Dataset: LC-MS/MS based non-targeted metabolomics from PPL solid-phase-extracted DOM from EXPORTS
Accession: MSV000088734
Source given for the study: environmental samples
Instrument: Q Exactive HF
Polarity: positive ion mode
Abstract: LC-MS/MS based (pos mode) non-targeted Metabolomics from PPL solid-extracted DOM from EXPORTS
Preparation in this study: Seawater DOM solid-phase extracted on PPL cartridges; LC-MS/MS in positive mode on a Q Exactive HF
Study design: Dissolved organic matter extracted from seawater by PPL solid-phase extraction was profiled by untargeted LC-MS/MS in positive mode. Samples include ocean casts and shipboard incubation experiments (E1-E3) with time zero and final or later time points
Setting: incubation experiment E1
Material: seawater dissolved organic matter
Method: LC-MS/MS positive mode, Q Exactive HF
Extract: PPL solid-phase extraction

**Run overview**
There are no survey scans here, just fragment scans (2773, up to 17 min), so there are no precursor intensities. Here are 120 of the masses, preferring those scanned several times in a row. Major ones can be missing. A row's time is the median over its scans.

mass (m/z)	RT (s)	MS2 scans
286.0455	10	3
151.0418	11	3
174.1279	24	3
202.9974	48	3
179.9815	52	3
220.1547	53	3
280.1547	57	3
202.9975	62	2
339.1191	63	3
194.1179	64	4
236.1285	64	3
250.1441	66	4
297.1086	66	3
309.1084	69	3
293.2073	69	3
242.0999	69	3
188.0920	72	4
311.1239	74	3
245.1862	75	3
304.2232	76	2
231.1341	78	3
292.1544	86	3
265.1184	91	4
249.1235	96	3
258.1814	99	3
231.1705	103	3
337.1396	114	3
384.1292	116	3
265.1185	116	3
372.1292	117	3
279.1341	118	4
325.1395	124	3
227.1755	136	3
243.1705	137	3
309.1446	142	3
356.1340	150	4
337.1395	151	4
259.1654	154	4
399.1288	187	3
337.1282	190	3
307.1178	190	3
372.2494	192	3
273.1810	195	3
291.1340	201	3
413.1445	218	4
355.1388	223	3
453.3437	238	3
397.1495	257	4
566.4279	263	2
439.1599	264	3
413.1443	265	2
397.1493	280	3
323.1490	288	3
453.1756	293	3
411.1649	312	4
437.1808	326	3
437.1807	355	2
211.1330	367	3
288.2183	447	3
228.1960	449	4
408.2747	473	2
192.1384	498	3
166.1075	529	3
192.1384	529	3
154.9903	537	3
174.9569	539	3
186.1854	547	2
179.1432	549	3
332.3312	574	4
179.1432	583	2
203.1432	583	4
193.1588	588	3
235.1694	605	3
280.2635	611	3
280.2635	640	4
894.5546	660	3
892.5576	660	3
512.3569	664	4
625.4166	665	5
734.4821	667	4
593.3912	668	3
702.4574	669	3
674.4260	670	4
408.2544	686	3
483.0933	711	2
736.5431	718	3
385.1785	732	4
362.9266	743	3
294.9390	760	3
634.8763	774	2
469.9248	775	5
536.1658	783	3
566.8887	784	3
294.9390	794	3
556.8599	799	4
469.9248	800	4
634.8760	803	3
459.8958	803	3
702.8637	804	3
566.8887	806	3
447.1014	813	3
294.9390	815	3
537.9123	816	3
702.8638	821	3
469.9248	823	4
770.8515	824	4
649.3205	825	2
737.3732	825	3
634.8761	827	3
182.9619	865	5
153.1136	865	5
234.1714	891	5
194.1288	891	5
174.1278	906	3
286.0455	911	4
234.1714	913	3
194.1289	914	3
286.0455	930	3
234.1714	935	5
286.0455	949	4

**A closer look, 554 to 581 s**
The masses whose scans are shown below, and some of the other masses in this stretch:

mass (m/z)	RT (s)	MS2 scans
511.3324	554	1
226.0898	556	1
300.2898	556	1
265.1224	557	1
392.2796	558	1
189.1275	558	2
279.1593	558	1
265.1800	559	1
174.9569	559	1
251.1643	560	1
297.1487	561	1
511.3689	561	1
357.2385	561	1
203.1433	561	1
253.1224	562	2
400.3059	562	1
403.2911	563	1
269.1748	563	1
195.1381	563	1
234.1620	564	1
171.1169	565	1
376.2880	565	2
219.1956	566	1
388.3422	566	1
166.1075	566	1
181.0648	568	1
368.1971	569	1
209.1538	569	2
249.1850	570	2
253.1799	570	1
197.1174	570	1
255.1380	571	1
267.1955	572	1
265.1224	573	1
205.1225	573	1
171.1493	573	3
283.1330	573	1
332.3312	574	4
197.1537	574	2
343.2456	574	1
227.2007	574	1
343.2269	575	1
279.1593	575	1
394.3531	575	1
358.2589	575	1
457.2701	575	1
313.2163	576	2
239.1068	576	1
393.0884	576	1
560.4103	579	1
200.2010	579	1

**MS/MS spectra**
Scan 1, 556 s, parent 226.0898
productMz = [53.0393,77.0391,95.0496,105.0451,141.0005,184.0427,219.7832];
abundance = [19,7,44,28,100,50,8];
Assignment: C11H16NO2S+; most likely C11H15NO2S as [M+H]+. No structure assigned.
Peak assignments: 53.0393: C4H5+; 77.0391: C6H5+; 95.0496: C6H7O+; 141.0005: C6H5O2S+; 184.0427: C8H10NO2S+
Ranked candidates for C11H15NO2S [M+H]+: N-pent-4-en-2-ylbenzenesulfonamide, C=CCC(C)NS(=O)(=O)c1ccccc1: 0.19; other: 0.81

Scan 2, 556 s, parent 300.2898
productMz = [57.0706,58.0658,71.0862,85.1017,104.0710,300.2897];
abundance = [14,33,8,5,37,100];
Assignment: The ion is C18H38NO2+.
Peak assignments: 57.0706: C4H9+; 58.0658: C3H8N+; 71.0862: C5H11+; 85.1017: C6H13+; 104.0710: C4H10NO2+; 300.2897: C18H38NO2+ precursor
Ranked candidates: laurcetium, CCCCCCCCCCCC[N+](C)(C)CC(=O)OCC as [M]+: 0.06; carboxymethyl-dimethyl-tetradecylazanium, CCCCCCCCCCCCCC[N+](C)(C)CC(=O)O as [M+H]+: 0.04; other: 0.90

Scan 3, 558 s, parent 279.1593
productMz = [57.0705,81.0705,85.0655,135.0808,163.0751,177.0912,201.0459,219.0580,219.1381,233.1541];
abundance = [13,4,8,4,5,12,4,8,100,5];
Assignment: The ion is C16H23O4+.
Peak assignments: 57.0705: C4H9+; 81.0705: C6H9+; 85.0655: C5H9O+; 135.0808: C9H11O+; 163.0751: C10H11O2+; 177.0912: C11H13O2+; 219.1381: C14H19O2+; 233.1541: C15H21O2+

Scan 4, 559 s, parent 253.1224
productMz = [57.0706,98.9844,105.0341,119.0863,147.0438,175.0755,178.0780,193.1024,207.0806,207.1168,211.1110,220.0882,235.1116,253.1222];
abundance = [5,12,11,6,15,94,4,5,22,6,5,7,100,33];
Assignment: C17H17O2+; most likely C17H16O2 as [M+H]+. No structure assigned.
Peak assignments: 57.0706: C4H9+; 105.0341: C7H5O+; 119.0863: C9H11+; 147.0438: C9H7O2+; 175.0755: C11H11O2+; 193.1024: C15H13+; 207.0806: C15H11O+; 207.1168: C16H15+; 235.1116: C17H15O+; 253.1222: C17H17O2+ precursor

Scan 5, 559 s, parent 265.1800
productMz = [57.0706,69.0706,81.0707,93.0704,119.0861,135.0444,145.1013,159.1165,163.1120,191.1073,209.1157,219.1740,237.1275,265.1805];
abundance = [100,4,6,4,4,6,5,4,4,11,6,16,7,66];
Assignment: C16H25O3+; most likely C16H24O3 as [M+H]+. No structure assigned.
Peak assignments: 57.0706: C4H9+; 69.0706: C5H9+; 81.0707: C6H9+; 93.0704: C7H9+; 119.0861: C9H11+; 135.0444: C8H7O2+; 145.1013: C11H13+; 159.1165: C12H15+; 163.1120: C11H15O+; 191.1073: C12H15O2+; 265.1805: C16H25O3+ precursor
Ranked candidates for C16H24O3 [M+H]+: 2-(3,5-ditert-butyl-4-hydroxyphenyl)acetic acid, CC(C)(C)c1cc(CC(=O)O)cc(C(C)(C)C)c1O: 0.16; 1-(3,5-ditert-butyl-4-hydroxyphenyl)-2-hydroxyethanone, CC(C)(C)c1cc(C(=O)CO)cc(C(C)(C)C)c1O (in silico): 0.03; other: 0.81

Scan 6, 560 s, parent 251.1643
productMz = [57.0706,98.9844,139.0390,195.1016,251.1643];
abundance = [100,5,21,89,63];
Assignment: Level 2: 3,5-Di-Tert-Butyl-4-Hydroxybenzoic Acid | C15H22O3 | [M+H]+ | CC(C)(C)c1cc(C(=O)O)cc(C(C)(C)C)c1O.
Peak assignments: 57.0706: C4H9+; 139.0390: C7H7O3+; 195.1016: C11H15O3+; 251.1643: C15H23O3+ precursor

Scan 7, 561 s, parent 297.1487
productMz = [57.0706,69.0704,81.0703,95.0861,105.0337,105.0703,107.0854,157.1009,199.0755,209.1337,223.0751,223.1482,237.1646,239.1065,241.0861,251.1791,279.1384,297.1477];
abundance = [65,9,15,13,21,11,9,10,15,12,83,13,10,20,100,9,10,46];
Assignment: C19H21O3+; most likely C19H20O3 as [M+H]+. No structure assigned.
Peak assignments: 57.0706: C4H9+; 69.0704: C5H9+; 81.0703: C6H9+; 95.0861: C7H11+; 105.0337: C7H5O+; 105.0703: C8H9+; 107.0854: C8H11+; 157.1009: C12H13+; 199.0755: C13H11O2+; 209.1337: C16H17+; 223.0751: C15H11O2+; 223.1482: C17H19+; 239.1065: C16H15O2+; 241.0861: C15H13O3+; 279.1384: C19H19O2+; 297.1477: C19H21O3+ precursor

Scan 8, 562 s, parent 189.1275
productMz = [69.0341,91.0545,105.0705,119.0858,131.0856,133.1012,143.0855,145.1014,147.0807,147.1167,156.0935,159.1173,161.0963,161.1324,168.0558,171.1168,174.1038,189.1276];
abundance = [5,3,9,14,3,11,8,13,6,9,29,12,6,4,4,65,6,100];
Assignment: The ion is C13H17O+.
Peak assignments: 69.0341: C4H5O+; 91.0545: C7H7+; 105.0705: C8H9+; 119.0858: C9H11+; 131.0856: C10H11+; 133.1012: C10H13+; 143.0855: C11H11+; 145.1014: C11H13+; 147.0807: C10H11O+; 147.1167: C11H15+; 156.0935: C12H12+•; 159.1173: C12H15+; 161.0963: C11H13O+; 161.1324: C12H17+; 171.1168: C13H15+; 189.1276: C13H17O+ precursor

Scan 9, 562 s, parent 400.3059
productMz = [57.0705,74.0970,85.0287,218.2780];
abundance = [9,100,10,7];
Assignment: The ion is C22H42NO5+.
Peak assignments: 57.0705: C4H9+; 74.0970: C4H12N+; 85.0287: C4H5O2+

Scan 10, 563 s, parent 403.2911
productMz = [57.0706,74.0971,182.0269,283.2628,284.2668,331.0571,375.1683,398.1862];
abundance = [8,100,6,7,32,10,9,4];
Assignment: By mass alone: 74.0971 C4H12N+, 57.0706 C4H9+. No confident formula. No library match.

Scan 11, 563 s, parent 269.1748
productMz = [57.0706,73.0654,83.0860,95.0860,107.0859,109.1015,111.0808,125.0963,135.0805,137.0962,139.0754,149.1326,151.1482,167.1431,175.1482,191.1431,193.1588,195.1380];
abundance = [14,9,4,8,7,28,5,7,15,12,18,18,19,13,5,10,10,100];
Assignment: C15H25O4+; most likely C15H24O4 as [M+H]+. No structure assigned.
Peak assignments: 57.0706: C4H9+; 73.0654: C4H9O+; 83.0860: C6H11+; 95.0860: C7H11+; 107.0859: C8H11+; 109.1015: C8H13+; 111.0808: C7H11O+; 125.0963: C8H13O+; 135.0805: C9H11O+; 137.0962: C9H13O+; 139.0754: C8H11O2+; 149.1326: C11H17+; 151.1482: C11H19+; 167.1431: C11H19O+; 175.1482: C13H19+; 191.1431: C13H19O+; 193.1588: C13H21O+; 195.1380: C12H19O2+

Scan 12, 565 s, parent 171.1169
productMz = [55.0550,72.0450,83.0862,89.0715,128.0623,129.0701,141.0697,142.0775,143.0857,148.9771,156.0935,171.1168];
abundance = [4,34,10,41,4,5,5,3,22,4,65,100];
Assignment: The ion is C13H15+.
Peak assignments: 55.0550: C4H7+; 83.0862: C6H11+; 129.0701: C10H9+; 141.0697: C11H9+; 143.0857: C11H11+; 156.0935: C12H12+•; 171.1168: C13H15+ precursor

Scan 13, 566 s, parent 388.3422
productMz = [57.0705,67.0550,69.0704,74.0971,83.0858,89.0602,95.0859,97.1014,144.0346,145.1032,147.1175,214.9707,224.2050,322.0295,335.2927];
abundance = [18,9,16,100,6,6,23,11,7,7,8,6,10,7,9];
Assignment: The ion is C22H46NO4+.
Peak assignments: 57.0705: C4H9+; 67.0550: C5H7+; 69.0704: C5H9+; 83.0858: C6H11+; 95.0859: C7H11+; 97.1014: C7H13+; 147.1175: C11H15+

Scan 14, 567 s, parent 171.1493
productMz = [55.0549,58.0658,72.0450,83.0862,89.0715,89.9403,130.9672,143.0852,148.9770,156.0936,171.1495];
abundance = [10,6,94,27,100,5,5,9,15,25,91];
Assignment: Tentatively 3-Cyclohexyl-1,1-dimethylurea, CN(C)C(=O)NC1CCCCC1 (C9H18N2O, [M+H]+).
Peak assignments: 55.0549: C4H7+; 58.0658: C3H8N+; 72.0450: C3H6NO+; 83.0862: C6H11+; 89.0715: C3H9N2O+; 171.1495: C9H19N2O+ precursor
Ranked candidates for C9H18N2O [M+H]+: 3-Cyclohexyl-1,1-dimethylurea, CN(C)C(=O)NC1CCCCC1: 0.55; other: 0.45

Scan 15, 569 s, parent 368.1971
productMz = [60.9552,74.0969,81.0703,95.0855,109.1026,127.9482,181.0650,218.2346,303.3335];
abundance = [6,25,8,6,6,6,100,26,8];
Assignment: Best ion formula, uncertain: C21H26N3O3+.
Peak assignments: 74.0969: C4H12N+; 81.0703: C6H9+; 95.0855: C7H11+; 181.0650: C13H9O+

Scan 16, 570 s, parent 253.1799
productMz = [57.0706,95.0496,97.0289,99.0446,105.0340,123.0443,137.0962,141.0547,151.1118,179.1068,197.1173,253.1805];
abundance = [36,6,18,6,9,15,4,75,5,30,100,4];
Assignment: C15H25O3+; most likely C15H24O3 as [M+H]+. No structure assigned.
Peak assignments: 57.0706: C4H9+; 95.0496: C6H7O+; 97.0289: C5H5O2+; 99.0446: C5H7O2+; 105.0340: C7H5O+; 123.0443: C7H7O2+; 137.0962: C9H13O+; 141.0547: C7H9O3+; 151.1118: C10H15O+; 179.1068: C11H15O2+; 197.1173: C11H17O3+; 253.1805: C15H25O3+ precursor
Ranked candidates for C15H24O3 [M+H]+: 5,7-ditert-butyl-8-oxabicyclo[3.2.1]octane-3,6-dione, CC(C)(C)C1C(=O)C2(C(C)(C)C)CC(=O)CC1O2: 0.09; CC(C)(C)CC(=O)C=CC=CC(=O)OC(C)(C)C (in silico): 0.04; other: 0.87

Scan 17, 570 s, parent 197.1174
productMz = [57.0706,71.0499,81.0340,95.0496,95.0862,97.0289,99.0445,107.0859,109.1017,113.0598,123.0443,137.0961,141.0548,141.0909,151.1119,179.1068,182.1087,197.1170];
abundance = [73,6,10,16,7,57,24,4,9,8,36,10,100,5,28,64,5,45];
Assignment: C11H17O3+; most likely C11H16O3 as [M+H]+. No structure assigned.
Peak assignments: 57.0706: C4H9+; 71.0499: C4H7O+; 81.0340: C5H5O+; 95.0496: C6H7O+; 95.0862: C7H11+; 97.0289: C5H5O2+; 99.0445: C5H7O2+; 107.0859: C8H11+; 109.1017: C8H13+; 113.0598: C6H9O2+; 123.0443: C7H7O2+; 137.0961: C9H13O+; 141.0548: C7H9O3+; 141.0909: C8H13O2+; 151.1119: C10H15O+; 179.1068: C11H15O2+; 197.1170: C11H17O3+ precursor

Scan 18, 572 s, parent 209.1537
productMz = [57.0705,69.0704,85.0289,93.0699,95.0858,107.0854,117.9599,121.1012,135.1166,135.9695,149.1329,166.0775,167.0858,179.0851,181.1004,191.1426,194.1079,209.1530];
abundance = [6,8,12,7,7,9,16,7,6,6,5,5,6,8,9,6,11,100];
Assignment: The ion is C13H21O2+.
Peak assignments: 57.0705: C4H9+; 69.0704: C5H9+; 85.0289: C4H5O2+; 93.0699: C7H9+; 95.0858: C7H11+; 107.0854: C8H11+; 121.1012: C9H13+; 135.1166: C10H15+; 149.1329: C11H17+; 209.1530: C13H21O2+ precursor

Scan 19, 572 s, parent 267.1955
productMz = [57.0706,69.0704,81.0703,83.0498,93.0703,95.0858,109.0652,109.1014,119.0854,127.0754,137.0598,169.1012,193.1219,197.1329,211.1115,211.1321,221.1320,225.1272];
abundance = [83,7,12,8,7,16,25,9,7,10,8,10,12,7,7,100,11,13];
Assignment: C16H27O3+; most likely C16H26O3 as [M+H]+. No structure assigned.
Peak assignments: 57.0706: C4H9+; 69.0704: C5H9+; 81.0703: C6H9+; 83.0498: C5H7O+; 93.0703: C7H9+; 95.0858: C7H11+; 109.0652: C7H9O+; 109.1014: C8H13+; 119.0854: C9H11+; 127.0754: C7H11O2+; 137.0598: C8H9O2+; 169.1012: C13H13+; 193.1219: C12H17O2+; 197.1329: C15H17+

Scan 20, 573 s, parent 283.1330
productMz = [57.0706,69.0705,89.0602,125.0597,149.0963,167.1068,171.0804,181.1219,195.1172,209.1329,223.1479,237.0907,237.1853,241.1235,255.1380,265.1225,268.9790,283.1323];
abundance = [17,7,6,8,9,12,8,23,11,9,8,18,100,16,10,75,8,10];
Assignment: C18H19O3+; most likely C18H18O3 as [M+H]+. No structure assigned.

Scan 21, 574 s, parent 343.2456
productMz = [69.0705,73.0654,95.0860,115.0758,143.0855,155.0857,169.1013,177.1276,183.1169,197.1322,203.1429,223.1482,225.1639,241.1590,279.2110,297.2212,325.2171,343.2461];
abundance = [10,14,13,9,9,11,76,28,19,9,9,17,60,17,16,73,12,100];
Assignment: The ion is C17H36NaO5+. Another ion of the same compound would help confirm this.

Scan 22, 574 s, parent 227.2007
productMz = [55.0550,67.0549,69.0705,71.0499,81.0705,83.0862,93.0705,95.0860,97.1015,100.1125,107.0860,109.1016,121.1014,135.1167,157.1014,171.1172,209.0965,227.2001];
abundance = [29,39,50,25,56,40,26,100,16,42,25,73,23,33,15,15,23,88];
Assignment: C14H27O2+; most likely C14H26O2 as [M+H]+. No structure assigned.
Peak assignments: 55.0550: C4H7+; 67.0549: C5H7+; 69.0705: C5H9+; 71.0499: C4H7O+; 81.0705: C6H9+; 83.0862: C6H11+; 93.0705: C7H9+; 95.0860: C7H11+; 97.1015: C7H13+; 107.0860: C8H11+; 109.1016: C8H13+; 121.1014: C9H13+; 227.2001: C14H27O2+ precursor
Ranked candidates for C14H26O2 [M+H]+: oxacyclopentadecan-8-one, O=C1CCCCCCCOCCCCCC1: 0.06; 14-hydroxytetradec-9-en-2-one, CC(=O)CCCCCCC=CCCCCO: 0.05; tetradeca-5,9-diene-1,14-diol, OCCCCC=CCCC=CCCCCO: 0.04; other: 0.85

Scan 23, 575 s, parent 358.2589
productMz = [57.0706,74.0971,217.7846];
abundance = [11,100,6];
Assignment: Best ion formula, uncertain: C19H36NO5+.
Peak assignments: 57.0706: C4H9+; 74.0971: C4H12N+

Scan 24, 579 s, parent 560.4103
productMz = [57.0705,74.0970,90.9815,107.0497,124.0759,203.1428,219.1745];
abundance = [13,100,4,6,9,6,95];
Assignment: Candidate ion formulas, none certain: C37H54NO3+ 0.84. Under C37H54NO3+: fragment formulas: 219.1745 C15H23O+, 203.1428 C14H19O+, 124.0759 C7H10NO+, 107.0497 C7H7O+, 74.0970 C4H12N+, 57.0705 C4H9+. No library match.

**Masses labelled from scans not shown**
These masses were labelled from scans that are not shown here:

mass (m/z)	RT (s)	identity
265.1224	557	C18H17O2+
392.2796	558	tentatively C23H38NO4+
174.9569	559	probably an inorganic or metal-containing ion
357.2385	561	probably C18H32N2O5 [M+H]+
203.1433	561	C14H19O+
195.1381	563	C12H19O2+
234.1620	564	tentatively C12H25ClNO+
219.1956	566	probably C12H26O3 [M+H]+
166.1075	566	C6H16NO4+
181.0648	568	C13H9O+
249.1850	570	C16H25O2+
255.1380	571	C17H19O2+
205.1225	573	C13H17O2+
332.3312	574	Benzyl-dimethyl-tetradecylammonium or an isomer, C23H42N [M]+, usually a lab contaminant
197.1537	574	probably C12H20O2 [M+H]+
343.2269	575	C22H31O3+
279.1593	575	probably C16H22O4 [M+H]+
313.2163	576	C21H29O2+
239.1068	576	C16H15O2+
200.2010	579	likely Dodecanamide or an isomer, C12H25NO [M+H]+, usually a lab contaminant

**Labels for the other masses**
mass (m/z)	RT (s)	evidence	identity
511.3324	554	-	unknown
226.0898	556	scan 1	probably C11H15NO2S [M+H]+
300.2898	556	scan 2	C18H38NO2+
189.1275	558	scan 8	C13H17O+
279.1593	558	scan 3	C16H23O4+
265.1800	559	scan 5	probably C16H24O3 [M+H]+
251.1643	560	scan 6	putatively 3,5-Di-Tert-Butyl-4-Hydroxybenzoic Acid, C15H22O3 [M+H]+, usually a lab contaminant
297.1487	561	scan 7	probably C19H20O3 [M+H]+
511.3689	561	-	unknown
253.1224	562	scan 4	probably C17H16O2 [M+H]+
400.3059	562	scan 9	C22H42NO5+
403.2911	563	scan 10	unknown
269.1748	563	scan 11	probably C15H24O4 [M+H]+
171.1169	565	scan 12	C13H15+
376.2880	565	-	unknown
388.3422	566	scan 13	C22H46NO4+
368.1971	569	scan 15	tentatively C21H26N3O3+
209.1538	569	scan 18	C13H21O2+
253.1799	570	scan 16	probably C15H24O3 [M+H]+
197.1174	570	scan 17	probably C11H16O3 [M+H]+
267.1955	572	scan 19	probably C16H26O3 [M+H]+
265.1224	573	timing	probably [M+H-H2O]+ of the molecule that gives 283.1330 (C18H18O3)
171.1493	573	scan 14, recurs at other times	tentatively 3-Cyclohexyl-1,1-dimethylurea, C9H18N2O [M+H]+ (perhaps background, or a peak's tail)
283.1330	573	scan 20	probably C18H18O3 [M+H]+
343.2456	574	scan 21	probably C17H36NaO5+
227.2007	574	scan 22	probably C14H26O2 [M+H]+
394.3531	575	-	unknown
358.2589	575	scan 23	tentatively C19H36NO5+
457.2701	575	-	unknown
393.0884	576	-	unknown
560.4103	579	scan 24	unknown

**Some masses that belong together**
- At 573 s, 2 masses probably come from one molecule, C18H18O3: 283.1330 [M+H]+ and 265.1224 [M+H-H2O]+.